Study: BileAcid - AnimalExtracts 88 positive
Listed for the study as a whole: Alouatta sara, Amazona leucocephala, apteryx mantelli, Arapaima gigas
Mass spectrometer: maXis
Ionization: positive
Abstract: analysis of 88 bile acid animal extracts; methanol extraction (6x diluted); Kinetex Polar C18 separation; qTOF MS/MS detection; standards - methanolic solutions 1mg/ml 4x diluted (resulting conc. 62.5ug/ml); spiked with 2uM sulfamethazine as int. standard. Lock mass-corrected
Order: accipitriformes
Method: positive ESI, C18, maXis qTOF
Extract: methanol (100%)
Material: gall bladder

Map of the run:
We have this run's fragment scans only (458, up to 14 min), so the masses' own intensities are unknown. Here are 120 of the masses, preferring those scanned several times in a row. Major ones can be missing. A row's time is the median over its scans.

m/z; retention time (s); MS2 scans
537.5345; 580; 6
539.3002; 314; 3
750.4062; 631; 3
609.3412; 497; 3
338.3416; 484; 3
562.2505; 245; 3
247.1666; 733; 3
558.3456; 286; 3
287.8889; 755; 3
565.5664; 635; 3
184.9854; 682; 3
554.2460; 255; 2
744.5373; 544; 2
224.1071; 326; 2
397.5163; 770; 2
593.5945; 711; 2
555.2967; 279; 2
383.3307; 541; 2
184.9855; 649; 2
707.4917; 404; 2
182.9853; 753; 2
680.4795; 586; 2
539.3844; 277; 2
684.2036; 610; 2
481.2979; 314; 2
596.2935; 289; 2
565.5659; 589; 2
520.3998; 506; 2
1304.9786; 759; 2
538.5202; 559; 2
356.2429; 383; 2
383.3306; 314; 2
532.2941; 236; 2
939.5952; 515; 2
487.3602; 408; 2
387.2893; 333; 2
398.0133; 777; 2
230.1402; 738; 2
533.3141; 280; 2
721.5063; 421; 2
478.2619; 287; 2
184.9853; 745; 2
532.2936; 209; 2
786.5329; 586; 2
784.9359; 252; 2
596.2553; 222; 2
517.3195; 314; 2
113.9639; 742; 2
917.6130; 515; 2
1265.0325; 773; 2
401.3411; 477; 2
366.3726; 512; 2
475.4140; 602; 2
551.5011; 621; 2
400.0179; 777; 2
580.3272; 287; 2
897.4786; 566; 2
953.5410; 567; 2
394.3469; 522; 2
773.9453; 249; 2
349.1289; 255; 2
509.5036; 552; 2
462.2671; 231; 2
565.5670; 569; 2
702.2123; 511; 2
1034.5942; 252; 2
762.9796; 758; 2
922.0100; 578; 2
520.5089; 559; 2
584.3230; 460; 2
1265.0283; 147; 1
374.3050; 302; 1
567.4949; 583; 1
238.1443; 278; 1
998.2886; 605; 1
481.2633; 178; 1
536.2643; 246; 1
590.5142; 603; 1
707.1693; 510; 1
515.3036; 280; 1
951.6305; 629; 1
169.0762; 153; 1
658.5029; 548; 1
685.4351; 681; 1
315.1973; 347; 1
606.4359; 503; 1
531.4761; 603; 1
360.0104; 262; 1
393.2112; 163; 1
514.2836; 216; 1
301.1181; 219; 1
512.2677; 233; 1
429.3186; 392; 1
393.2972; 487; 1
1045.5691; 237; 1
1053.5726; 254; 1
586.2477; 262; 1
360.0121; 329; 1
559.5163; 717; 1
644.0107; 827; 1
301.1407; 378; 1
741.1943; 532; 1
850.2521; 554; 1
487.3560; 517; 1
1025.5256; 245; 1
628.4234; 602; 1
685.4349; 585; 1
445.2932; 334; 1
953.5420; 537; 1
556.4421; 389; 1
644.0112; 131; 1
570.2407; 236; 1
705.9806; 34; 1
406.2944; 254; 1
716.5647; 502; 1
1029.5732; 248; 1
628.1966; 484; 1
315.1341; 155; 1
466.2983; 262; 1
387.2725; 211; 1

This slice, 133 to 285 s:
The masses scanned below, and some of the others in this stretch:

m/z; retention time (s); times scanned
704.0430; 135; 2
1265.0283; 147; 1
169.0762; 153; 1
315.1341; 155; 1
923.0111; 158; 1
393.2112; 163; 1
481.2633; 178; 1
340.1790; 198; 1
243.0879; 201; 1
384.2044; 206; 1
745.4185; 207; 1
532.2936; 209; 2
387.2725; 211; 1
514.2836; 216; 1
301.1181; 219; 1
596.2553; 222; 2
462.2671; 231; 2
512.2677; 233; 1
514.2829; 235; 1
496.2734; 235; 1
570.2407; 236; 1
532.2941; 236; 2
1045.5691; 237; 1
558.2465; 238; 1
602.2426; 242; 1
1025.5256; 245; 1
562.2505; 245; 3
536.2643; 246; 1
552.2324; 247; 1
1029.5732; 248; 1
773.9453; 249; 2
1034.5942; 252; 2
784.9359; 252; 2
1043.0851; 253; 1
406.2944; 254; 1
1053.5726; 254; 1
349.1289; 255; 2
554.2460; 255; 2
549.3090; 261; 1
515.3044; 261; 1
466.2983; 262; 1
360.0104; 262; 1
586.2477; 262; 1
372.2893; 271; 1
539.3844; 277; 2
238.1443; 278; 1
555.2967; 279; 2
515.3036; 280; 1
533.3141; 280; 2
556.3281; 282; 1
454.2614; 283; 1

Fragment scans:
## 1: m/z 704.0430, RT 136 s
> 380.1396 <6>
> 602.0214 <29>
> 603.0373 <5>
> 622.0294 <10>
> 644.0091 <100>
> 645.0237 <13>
Formula only (level 4): C19H21ClF3N3O20, [M+H]+.
Annotated peaks: 644.0091: C18H18ClF3NO19+ (loss of CH4N2O); 645.0237: C17H20ClF2N2O20+ (loss of C2H2FN)

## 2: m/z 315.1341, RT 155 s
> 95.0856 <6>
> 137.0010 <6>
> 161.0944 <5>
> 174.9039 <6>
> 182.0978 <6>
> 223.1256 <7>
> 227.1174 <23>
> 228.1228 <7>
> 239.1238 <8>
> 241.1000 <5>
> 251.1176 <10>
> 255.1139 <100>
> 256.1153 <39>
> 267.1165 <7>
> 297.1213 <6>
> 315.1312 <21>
Neutral losses: C2H4O2 to 255.1139. Fragments with one fitting formula: 95.0856 C7H11+.

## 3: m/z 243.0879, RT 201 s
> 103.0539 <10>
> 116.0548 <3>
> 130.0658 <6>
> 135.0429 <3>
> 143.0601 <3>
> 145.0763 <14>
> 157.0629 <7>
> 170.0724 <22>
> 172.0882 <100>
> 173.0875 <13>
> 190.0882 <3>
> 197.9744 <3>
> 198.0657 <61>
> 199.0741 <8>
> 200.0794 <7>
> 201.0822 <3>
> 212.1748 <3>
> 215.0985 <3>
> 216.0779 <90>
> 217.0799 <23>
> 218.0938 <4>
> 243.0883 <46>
Likely lumichrome, Cc1cc2nc3[nH]c(=O)[nH]c(=O)c3nc2cc1C (C12H10N4O2, [M+H]+).

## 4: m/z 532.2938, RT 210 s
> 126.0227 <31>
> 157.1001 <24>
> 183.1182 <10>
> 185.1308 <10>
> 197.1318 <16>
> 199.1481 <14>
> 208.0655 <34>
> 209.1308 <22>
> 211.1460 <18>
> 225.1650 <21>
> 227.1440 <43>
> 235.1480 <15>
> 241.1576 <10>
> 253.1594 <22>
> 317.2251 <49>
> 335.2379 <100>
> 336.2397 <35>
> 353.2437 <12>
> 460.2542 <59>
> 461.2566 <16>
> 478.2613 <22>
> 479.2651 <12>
Likely formula C26H45NO8S ([M+H]+, ion C26H46NO8S+).

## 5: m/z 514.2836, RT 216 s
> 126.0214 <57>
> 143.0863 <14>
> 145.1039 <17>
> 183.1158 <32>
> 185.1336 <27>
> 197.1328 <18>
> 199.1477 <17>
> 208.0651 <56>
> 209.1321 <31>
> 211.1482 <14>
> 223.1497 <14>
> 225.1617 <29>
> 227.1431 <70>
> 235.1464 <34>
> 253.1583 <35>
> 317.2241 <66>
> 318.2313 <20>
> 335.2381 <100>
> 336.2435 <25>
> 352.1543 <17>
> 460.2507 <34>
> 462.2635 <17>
Ion formula C26H44NO7S+; adduct and structure open. Class: Steroids and steroid derivatives.
Annotated peaks: 126.0214: C2H8NO3S+; 143.0863: C11H11+; 145.1039: C8H17S+; 197.1328: C15H17+; 199.1477: C15H19+; 209.1321: C16H17+; 211.1482: C16H19+; 227.1431: C16H19O+; 253.1583: C18H21O+; 335.2381: C24H31O+; 460.2507: C26H38NO4S+ (loss of 3 H2O)

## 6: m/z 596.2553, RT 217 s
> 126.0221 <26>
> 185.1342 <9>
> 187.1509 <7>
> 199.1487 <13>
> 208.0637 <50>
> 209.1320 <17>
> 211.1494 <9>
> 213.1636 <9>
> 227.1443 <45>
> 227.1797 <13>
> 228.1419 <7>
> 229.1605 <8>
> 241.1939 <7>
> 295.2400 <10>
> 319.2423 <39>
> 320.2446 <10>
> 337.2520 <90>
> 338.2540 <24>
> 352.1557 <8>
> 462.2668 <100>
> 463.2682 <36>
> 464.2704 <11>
Ion formula C26H46NO10S2+; adduct and structure open.
Annotated peaks: 126.0221: C2H8NO3S+; 187.1509: C11H23S+; 199.1487: C15H19+; 208.0637: C7H14NO4S+; 209.1320: C16H17+; 213.1636: C16H21+; 227.1797: C17H23+; 228.1419: C12H22NOS+; 319.2423: C24H31+; 337.2520: C24H33O+

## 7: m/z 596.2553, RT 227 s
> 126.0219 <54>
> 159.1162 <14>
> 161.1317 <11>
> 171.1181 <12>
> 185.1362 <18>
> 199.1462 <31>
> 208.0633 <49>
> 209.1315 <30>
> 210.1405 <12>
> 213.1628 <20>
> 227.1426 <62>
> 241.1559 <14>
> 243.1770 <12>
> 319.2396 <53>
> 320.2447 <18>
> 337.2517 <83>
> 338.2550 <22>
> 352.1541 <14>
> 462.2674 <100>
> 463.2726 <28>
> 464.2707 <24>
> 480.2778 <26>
Ion formula C26H46NO10S2+; adduct and structure open.
Annotated peaks: 126.0219: C2H8NO3S+; 159.1162: C12H15+; 161.1317: C12H17+; 185.1362: C11H21S+; 208.0633: C7H14NO4S+; 209.1315: C16H17+; 210.1405: C16H18+•; 213.1628: C16H21+; 227.1426: C16H19O+; 243.1770: C14H27OS+; 337.2517: C24H33O+

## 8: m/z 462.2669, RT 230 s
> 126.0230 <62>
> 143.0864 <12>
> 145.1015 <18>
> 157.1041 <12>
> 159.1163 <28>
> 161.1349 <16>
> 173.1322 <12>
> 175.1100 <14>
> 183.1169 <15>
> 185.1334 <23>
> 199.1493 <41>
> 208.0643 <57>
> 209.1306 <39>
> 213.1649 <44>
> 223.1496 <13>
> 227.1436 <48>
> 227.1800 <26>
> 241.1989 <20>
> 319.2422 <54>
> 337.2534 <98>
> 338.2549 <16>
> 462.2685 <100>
Best ion formula, uncertain: C26H40NO4S+. Possibly formed in the source.
Annotated peaks: 143.0864: C11H11+; 145.1015: C11H13+; 157.1041: C9H17S+; 159.1163: C12H15+; 161.1349: C9H21S+; 173.1322: C13H17+; 183.1169: C14H15+; 185.1334: C14H17+; 208.0643: C7H14NO4S+; 227.1436: C16H19O+; 227.1800: C17H23+; 241.1989: C15H29S+; 319.2422: C24H31+; 337.2534: C24H33O+ (loss of C2H7NO3S); 462.2685: C26H40NO4S+ (precursor)

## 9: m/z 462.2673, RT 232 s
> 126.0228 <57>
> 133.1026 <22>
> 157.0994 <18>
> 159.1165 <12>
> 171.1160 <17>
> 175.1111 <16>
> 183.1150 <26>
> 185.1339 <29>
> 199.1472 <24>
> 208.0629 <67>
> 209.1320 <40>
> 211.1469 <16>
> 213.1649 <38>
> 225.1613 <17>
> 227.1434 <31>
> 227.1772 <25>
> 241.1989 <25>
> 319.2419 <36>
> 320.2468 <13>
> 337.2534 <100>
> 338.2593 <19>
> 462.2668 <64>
Best ion formula, uncertain: C26H40NO4S+.
Annotated peaks: 126.0228: C2H8NO3S+; 159.1165: C12H15+; 171.1160: C13H15+; 175.1111: C12H15O+; 199.1472: C15H19+; 208.0629: C7H14NO4S+; 209.1320: C16H17+; 227.1434: C16H19O+; 241.1989: C15H29S+; 319.2419: C24H31+; 337.2534: C24H33O+ (loss of C2H7NO3S); 462.2668: C26H40NO4S+ (precursor)

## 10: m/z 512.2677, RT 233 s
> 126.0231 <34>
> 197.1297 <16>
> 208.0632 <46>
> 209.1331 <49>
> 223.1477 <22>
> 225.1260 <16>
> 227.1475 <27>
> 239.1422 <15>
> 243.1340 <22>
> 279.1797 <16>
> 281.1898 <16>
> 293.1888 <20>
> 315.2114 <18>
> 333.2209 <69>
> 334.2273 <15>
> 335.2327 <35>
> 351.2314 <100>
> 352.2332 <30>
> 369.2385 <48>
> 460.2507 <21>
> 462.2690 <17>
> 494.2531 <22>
Ion formula C26H42NO7S+; adduct and structure open.

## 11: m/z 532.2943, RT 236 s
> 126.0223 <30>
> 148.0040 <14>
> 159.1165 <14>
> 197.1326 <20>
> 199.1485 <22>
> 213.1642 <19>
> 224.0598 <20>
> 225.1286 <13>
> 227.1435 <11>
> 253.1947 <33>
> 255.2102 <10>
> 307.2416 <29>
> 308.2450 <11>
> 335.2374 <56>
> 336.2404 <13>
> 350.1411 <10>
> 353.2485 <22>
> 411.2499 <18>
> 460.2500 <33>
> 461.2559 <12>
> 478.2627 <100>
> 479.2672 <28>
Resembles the [M+H]+ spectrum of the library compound (CC(CCC(O)C(C)C(=O)NCCS(=O)(=O)O)C1CCC2C3C(O)CC4CC(O)CCC4(C)C3CC(O)C12C, m/z 574.3408); the precursor differs by -C3H6. Ion C26H46NO8S+, neutral C26H45NO8S. The formula is firmer than the structure.
Annotated peaks: 126.0223: C2H8NO3S+; 159.1165: C12H15+; 197.1326: C15H17+; 199.1485: C15H19+; 213.1642: C16H21+; 253.1947: C19H25+; 255.2102: C19H27+; 307.2416: C23H31+; 335.2374: C24H31O+; 353.2485: C24H33O2+; 460.2500: C26H38NO4S+; 478.2627: C26H40NO5S+ (loss of 3 H2O)

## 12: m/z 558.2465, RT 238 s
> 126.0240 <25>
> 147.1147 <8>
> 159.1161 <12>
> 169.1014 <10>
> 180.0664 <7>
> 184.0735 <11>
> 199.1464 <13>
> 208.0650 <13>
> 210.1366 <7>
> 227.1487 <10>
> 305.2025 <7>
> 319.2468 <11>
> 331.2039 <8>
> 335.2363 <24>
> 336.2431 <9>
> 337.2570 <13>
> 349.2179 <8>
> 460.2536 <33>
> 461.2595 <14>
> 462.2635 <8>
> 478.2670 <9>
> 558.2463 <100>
Fragments with one fitting formula: 169.1014 C13H13+, 159.1161 C12H15+.

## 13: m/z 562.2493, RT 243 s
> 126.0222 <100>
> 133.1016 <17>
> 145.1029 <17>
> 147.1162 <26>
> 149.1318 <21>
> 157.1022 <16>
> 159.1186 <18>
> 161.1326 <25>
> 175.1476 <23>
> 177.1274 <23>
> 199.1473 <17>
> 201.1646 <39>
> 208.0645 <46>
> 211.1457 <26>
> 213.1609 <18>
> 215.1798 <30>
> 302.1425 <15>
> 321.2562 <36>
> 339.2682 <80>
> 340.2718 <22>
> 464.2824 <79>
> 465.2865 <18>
Ion formula C26H44NO8S2+; adduct and structure open. This scan alone may not settle the call.
Annotated peaks: 126.0222: C2H8NO3S+; 133.1016: C10H13+; 147.1162: C11H15+; 149.1318: C11H17+; 161.1326: C12H17+; 175.1476: C13H19+; 177.1274: C12H17O+; 199.1473: C15H19+; 201.1646: C15H21+; 208.0645: C7H14NO4S+; 215.1798: C16H23+; 302.1425: C14H24NO4S+; 339.2682: C24H35O+; 464.2824: C26H42NO4S+ (loss of H2O4S)

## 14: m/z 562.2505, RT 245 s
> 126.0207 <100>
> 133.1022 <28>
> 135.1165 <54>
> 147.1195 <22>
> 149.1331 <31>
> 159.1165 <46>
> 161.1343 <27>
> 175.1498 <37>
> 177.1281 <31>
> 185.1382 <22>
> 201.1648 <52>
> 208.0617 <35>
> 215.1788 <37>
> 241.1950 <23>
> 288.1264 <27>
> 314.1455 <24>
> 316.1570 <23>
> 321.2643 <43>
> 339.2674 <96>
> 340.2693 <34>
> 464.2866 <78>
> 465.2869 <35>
Ion formula C26H44NO8S2+; adduct and structure open. Class: Steroids and steroid derivatives.
Annotated peaks: 135.1165: C10H15+; 147.1195: C8H19S+; 149.1331: C11H17+; 159.1165: C12H15+; 177.1281: C12H17O+; 215.1788: C16H23+; 241.1950: C18H25+; 288.1264: C13H22NO4S+; 314.1455: C12H28NO4S2+; 316.1570: C15H26NO4S+; 321.2643: C17H37O5+; 339.2674: C24H35O+

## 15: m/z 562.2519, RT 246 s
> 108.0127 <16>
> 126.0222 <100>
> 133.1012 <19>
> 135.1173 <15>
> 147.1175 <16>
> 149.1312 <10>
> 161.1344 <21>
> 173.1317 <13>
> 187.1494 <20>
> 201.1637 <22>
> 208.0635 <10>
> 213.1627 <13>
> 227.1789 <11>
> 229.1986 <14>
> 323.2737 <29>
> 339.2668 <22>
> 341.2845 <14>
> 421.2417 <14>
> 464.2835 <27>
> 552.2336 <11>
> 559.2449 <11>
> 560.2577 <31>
Likely formula C26H45NO9S2 ([M+H-H2O]+, ion C26H44NO8S2+). This scan alone may not settle the call.
Annotated peaks: 126.0222: C2H8NO3S+; 133.1012: C10H13+; 135.1173: C10H15+; 147.1175: C11H15+; 173.1317: C13H17+; 201.1637: C15H21+; 208.0635: C7H14NO4S+; 213.1627: C16H21+; 227.1789: C17H23+; 229.1986: C14H29S+; 323.2737: C24H35+; 339.2668: C24H35O+; 341.2845: C24H37O+; 421.2417: C24H37O4S+ (loss of C2H7NO4S); 464.2835: C26H42NO4S+ (loss of H2O4S)
Candidates for C26H45NO9S2 [M+H-H2O]+, with the chance of each: 29% Taurochenodeoxycholic acid 3-sulfate, CC(CCC(=O)NCCS(=O)(=O)O)C1CCC2C3C(O)CC4CC(OS(=O)(=O)O)CCC4(C)C3CCC12C; 3% Taurochenodeoxycholic acid 7-sulfate, CC(CCC(=O)NCCS(=O)(=O)O)C1CCC2C3C(OS(=O)(=O)O)CC4CC(O)CCC4(C)C3CCC12C; 68% not listed

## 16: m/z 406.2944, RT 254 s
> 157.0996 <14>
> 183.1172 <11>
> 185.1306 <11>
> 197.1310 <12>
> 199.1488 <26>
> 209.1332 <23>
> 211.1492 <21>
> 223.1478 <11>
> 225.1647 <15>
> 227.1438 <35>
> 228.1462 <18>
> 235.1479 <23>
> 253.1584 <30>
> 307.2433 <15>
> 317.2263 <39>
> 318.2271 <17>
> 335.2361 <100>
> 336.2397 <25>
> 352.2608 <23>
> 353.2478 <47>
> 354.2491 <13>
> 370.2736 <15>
Likely formula C24H39NO4 ([M+H]+, ion C24H40NO4+).
Annotated peaks: 183.1172: C14H15+; 199.1488: C15H19+; 209.1332: C16H17+; 223.1478: C17H19+; 317.2263: C24H29+; 335.2361: C24H31O+; 352.2608: C21H36O4+•; 353.2478: C24H33O2+ (loss of 2 H2O + NH3); 370.2736: C24H36NO2+ (loss of 2 H2O)
Candidates for C24H39NO4 [M+H]+, with the chance of each: 15% CC(CCC(N)=O)C1CCC2C3C(=O)CC4CC(O)CCC4(C)C3CC(O)C12C (in silico); 85% not listed

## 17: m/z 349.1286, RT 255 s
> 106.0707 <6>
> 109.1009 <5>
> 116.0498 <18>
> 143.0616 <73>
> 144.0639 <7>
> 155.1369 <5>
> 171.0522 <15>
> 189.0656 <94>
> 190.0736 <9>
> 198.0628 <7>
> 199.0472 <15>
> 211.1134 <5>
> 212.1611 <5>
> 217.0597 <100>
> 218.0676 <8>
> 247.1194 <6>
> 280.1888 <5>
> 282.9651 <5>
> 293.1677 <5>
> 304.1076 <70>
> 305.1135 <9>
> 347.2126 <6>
Neutral losses: CH3NO to 304.1076. Fragments with one fitting formula: 116.0498 C8H6N+, 109.1009 C8H13+.

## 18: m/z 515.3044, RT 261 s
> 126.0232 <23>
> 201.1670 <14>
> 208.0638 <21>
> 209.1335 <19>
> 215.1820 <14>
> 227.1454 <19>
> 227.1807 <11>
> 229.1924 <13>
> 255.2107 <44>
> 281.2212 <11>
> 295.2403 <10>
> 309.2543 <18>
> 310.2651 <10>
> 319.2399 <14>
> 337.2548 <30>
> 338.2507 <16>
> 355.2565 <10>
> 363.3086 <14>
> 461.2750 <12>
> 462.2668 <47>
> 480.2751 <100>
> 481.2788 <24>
Best ion formula, uncertain: C27H47O7S+.

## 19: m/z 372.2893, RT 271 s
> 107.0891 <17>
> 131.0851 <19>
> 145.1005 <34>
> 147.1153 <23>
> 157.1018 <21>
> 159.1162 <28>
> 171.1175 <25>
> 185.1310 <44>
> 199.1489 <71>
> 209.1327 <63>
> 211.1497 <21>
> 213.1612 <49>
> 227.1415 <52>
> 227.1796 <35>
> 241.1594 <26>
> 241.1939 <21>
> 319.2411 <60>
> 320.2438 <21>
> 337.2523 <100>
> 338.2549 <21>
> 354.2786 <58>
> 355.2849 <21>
Tentatively CC(CCC(N)=O)C1CCC2C3C(O)CC4CC(O)CCC4(C)C3CC(O)C12C (C24H41NO4, [M+H-2H2O]+). Class: Steroids and steroid derivatives.
Annotated peaks: 131.0851: C10H11+; 145.1005: C11H13+; 157.1018: C12H13+; 159.1162: C12H15+; 171.1175: C13H15+; 199.1489: C15H19+ (loss of C9H19NO2); 227.1796: C17H23+ (loss of C7H15NO2); 241.1594: C17H21O+ (loss of C7H17NO); 319.2411: C24H31+ (loss of 2 H2O + NH3); 337.2523: C24H33O+ (loss of H2O + NH3); 354.2786: C24H36NO+ (loss of H2O)
Candidates for C24H41NO4 [M+H-2H2O]+, with the chance of each: 56% CC(CCC(N)=O)C1CCC2C3C(O)CC4CC(O)CCC4(C)C3CC(O)C12C; 44% not listed

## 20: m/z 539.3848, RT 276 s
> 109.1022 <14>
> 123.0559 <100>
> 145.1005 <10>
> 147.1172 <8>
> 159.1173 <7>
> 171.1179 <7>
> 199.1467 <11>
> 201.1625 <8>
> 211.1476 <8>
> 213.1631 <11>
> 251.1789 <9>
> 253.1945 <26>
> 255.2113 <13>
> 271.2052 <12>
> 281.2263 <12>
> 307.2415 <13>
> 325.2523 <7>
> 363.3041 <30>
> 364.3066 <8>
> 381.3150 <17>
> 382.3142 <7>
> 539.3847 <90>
Fragments with one fitting formula: 159.1173 C12H15+, 147.1172 C11H15+, 145.1005 C11H13+.

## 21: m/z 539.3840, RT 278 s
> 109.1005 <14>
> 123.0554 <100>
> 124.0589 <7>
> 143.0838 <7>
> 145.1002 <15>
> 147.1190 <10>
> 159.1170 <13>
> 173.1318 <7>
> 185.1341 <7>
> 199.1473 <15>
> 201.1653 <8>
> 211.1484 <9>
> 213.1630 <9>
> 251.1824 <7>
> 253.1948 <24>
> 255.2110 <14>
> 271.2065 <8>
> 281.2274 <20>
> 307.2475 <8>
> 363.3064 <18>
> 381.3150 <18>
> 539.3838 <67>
Fragments with one fitting formula: 173.1318 C13H17+, 159.1170 C12H15+, 123.0554 C6H7N2O+, 109.1005 C8H13+.

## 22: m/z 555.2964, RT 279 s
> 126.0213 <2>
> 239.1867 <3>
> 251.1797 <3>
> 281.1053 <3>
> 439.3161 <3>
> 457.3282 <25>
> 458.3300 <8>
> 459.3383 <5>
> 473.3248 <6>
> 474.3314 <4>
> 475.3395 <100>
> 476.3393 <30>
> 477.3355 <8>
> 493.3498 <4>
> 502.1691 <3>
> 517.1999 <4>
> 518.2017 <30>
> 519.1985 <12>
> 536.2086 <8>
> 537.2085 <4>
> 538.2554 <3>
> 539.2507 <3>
[M+Na]+ of C27H48O8S; a weak lead is CC(CCCC(C)(O)COS(=O)(=O)O)C1CCC2C3C(O)CC4CC(O)CCC4(C)C3CC(O)C12C or something close to it. This scan alone may not settle the call.
Annotated peaks: 457.3282: C27H46NaO4+ (loss of H2O4S); 473.3248: C27H46NaO5+ (loss of H2O3S); 475.3395: C27H48NaO5+ (loss of SO3)

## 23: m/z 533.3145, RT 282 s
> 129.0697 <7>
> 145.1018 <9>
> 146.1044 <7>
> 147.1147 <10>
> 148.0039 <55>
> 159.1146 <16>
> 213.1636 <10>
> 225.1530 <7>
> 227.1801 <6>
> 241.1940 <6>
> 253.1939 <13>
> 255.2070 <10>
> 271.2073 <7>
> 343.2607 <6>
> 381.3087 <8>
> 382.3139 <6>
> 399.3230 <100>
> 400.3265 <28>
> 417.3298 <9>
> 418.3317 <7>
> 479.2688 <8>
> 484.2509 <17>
Comes out with scan 22, and together they fit one molecule, C27H48O8S, as [M+Na]+ there and [M+H]+ here. That would make the ion C27H49O8S+.

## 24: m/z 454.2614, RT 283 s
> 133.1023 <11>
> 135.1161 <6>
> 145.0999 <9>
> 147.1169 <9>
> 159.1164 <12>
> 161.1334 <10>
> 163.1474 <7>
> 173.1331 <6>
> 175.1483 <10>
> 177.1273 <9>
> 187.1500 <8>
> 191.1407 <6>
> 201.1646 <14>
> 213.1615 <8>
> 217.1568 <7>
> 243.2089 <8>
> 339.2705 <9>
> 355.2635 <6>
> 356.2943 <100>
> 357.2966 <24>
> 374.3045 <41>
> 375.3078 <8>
Best ion formula, uncertain: C24H40NO5S+.
Annotated peaks: 135.1161: C10H15+; 147.1169: C11H15+; 159.1164: C12H15+; 161.1334: C12H17+; 163.1474: C12H19+; 173.1331: C13H17+; 175.1483: C13H19+; 177.1273: C12H17O+; 201.1646: C15H21+; 339.2705: C21H39OS+ (loss of C3HNO4); 355.2635: C24H35O2+; 356.2943: C24H38NO+ (loss of H2O4S); 374.3045: C24H40NO2+ (loss of SO3)

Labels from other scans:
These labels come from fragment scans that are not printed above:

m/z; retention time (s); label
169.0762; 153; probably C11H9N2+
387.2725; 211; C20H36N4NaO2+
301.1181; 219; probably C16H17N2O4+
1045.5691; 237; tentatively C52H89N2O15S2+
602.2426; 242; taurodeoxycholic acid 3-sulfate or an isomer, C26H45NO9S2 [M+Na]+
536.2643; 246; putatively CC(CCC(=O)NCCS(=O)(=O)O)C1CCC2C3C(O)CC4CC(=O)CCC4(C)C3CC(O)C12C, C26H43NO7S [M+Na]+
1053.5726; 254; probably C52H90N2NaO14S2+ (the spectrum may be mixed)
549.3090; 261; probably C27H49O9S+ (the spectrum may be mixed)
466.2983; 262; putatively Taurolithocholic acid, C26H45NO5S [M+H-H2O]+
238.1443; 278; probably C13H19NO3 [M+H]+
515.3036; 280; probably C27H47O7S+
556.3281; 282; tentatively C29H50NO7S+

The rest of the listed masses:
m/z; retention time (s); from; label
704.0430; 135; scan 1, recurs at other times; probably C19H21ClF3N3O20 [M+H]+ (perhaps background, or a peak's tail)
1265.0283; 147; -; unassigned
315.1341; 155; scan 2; unassigned
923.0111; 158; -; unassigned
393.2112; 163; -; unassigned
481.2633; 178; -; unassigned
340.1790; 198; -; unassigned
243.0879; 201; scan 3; likely lumichrome, C12H10N4O2 [M+H]+
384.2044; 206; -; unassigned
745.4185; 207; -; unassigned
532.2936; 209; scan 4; probably C26H45NO8S [M+H]+
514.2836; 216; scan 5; C26H44NO7S+
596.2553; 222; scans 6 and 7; C26H46NO10S2+
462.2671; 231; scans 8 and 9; tentatively C26H40NO4S+
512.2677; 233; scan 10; probably C26H42NO7S+
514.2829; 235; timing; probably [M+H-H2O]+ of the molecule that gives 532.2941 (C26H45NO8S)
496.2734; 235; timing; probably [M+H-2H2O]+ of the molecule that gives 532.2941 (C26H45NO8S)
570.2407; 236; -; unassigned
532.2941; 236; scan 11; probably C26H45NO8S [M+H]+
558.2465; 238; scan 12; unassigned
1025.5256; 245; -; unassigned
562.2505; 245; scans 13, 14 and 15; probably C26H45NO9S2 [M+H-H2O]+
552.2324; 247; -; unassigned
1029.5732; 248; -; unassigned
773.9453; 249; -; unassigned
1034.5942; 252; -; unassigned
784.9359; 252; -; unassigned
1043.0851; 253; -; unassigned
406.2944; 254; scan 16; probably C24H39NO4 [M+H]+
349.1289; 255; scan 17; unassigned
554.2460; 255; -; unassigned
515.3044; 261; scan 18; tentatively C27H47O7S+
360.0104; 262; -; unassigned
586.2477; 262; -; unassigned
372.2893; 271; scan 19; tentatively CC(CCC(N)=O)C1CCC2C3C(O)CC4CC(O)CCC4(C)C3CC(O)C12C, C24H41NO4 [M+H-2H2O]+
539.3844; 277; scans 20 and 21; unassigned
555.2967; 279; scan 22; tentatively CC(CCCC(C)(O)COS(=O)(=O)O)C1CCC2C3C(O)CC4CC(O)CCC4(C)C3CC(O)C12C or an isomer, C27H48O8S [M+Na]+
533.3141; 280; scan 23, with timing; probably [M+H]+ of the molecule that gives 555.2967 (C27H48O8S)
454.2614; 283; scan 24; tentatively C24H40NO5S+

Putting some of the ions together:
- At 236 s, 3 masses probably come from one molecule, C26H45NO8S: 532.2941 [M+H]+, 514.2829 [M+H-H2O]+ and 496.2734 [M+H-2H2O]+.
- At 279 s, 2 masses probably come from one molecule, tentatively CC(CCCC(C)(O)COS(=O)(=O)O)C1CCC2C3C(O)CC4CC(O)CCC4(C)C3CC(O)C12C or an isomer (C27H48O8S): 555.2967 [M+Na]+ and 533.3141 [M+H]+.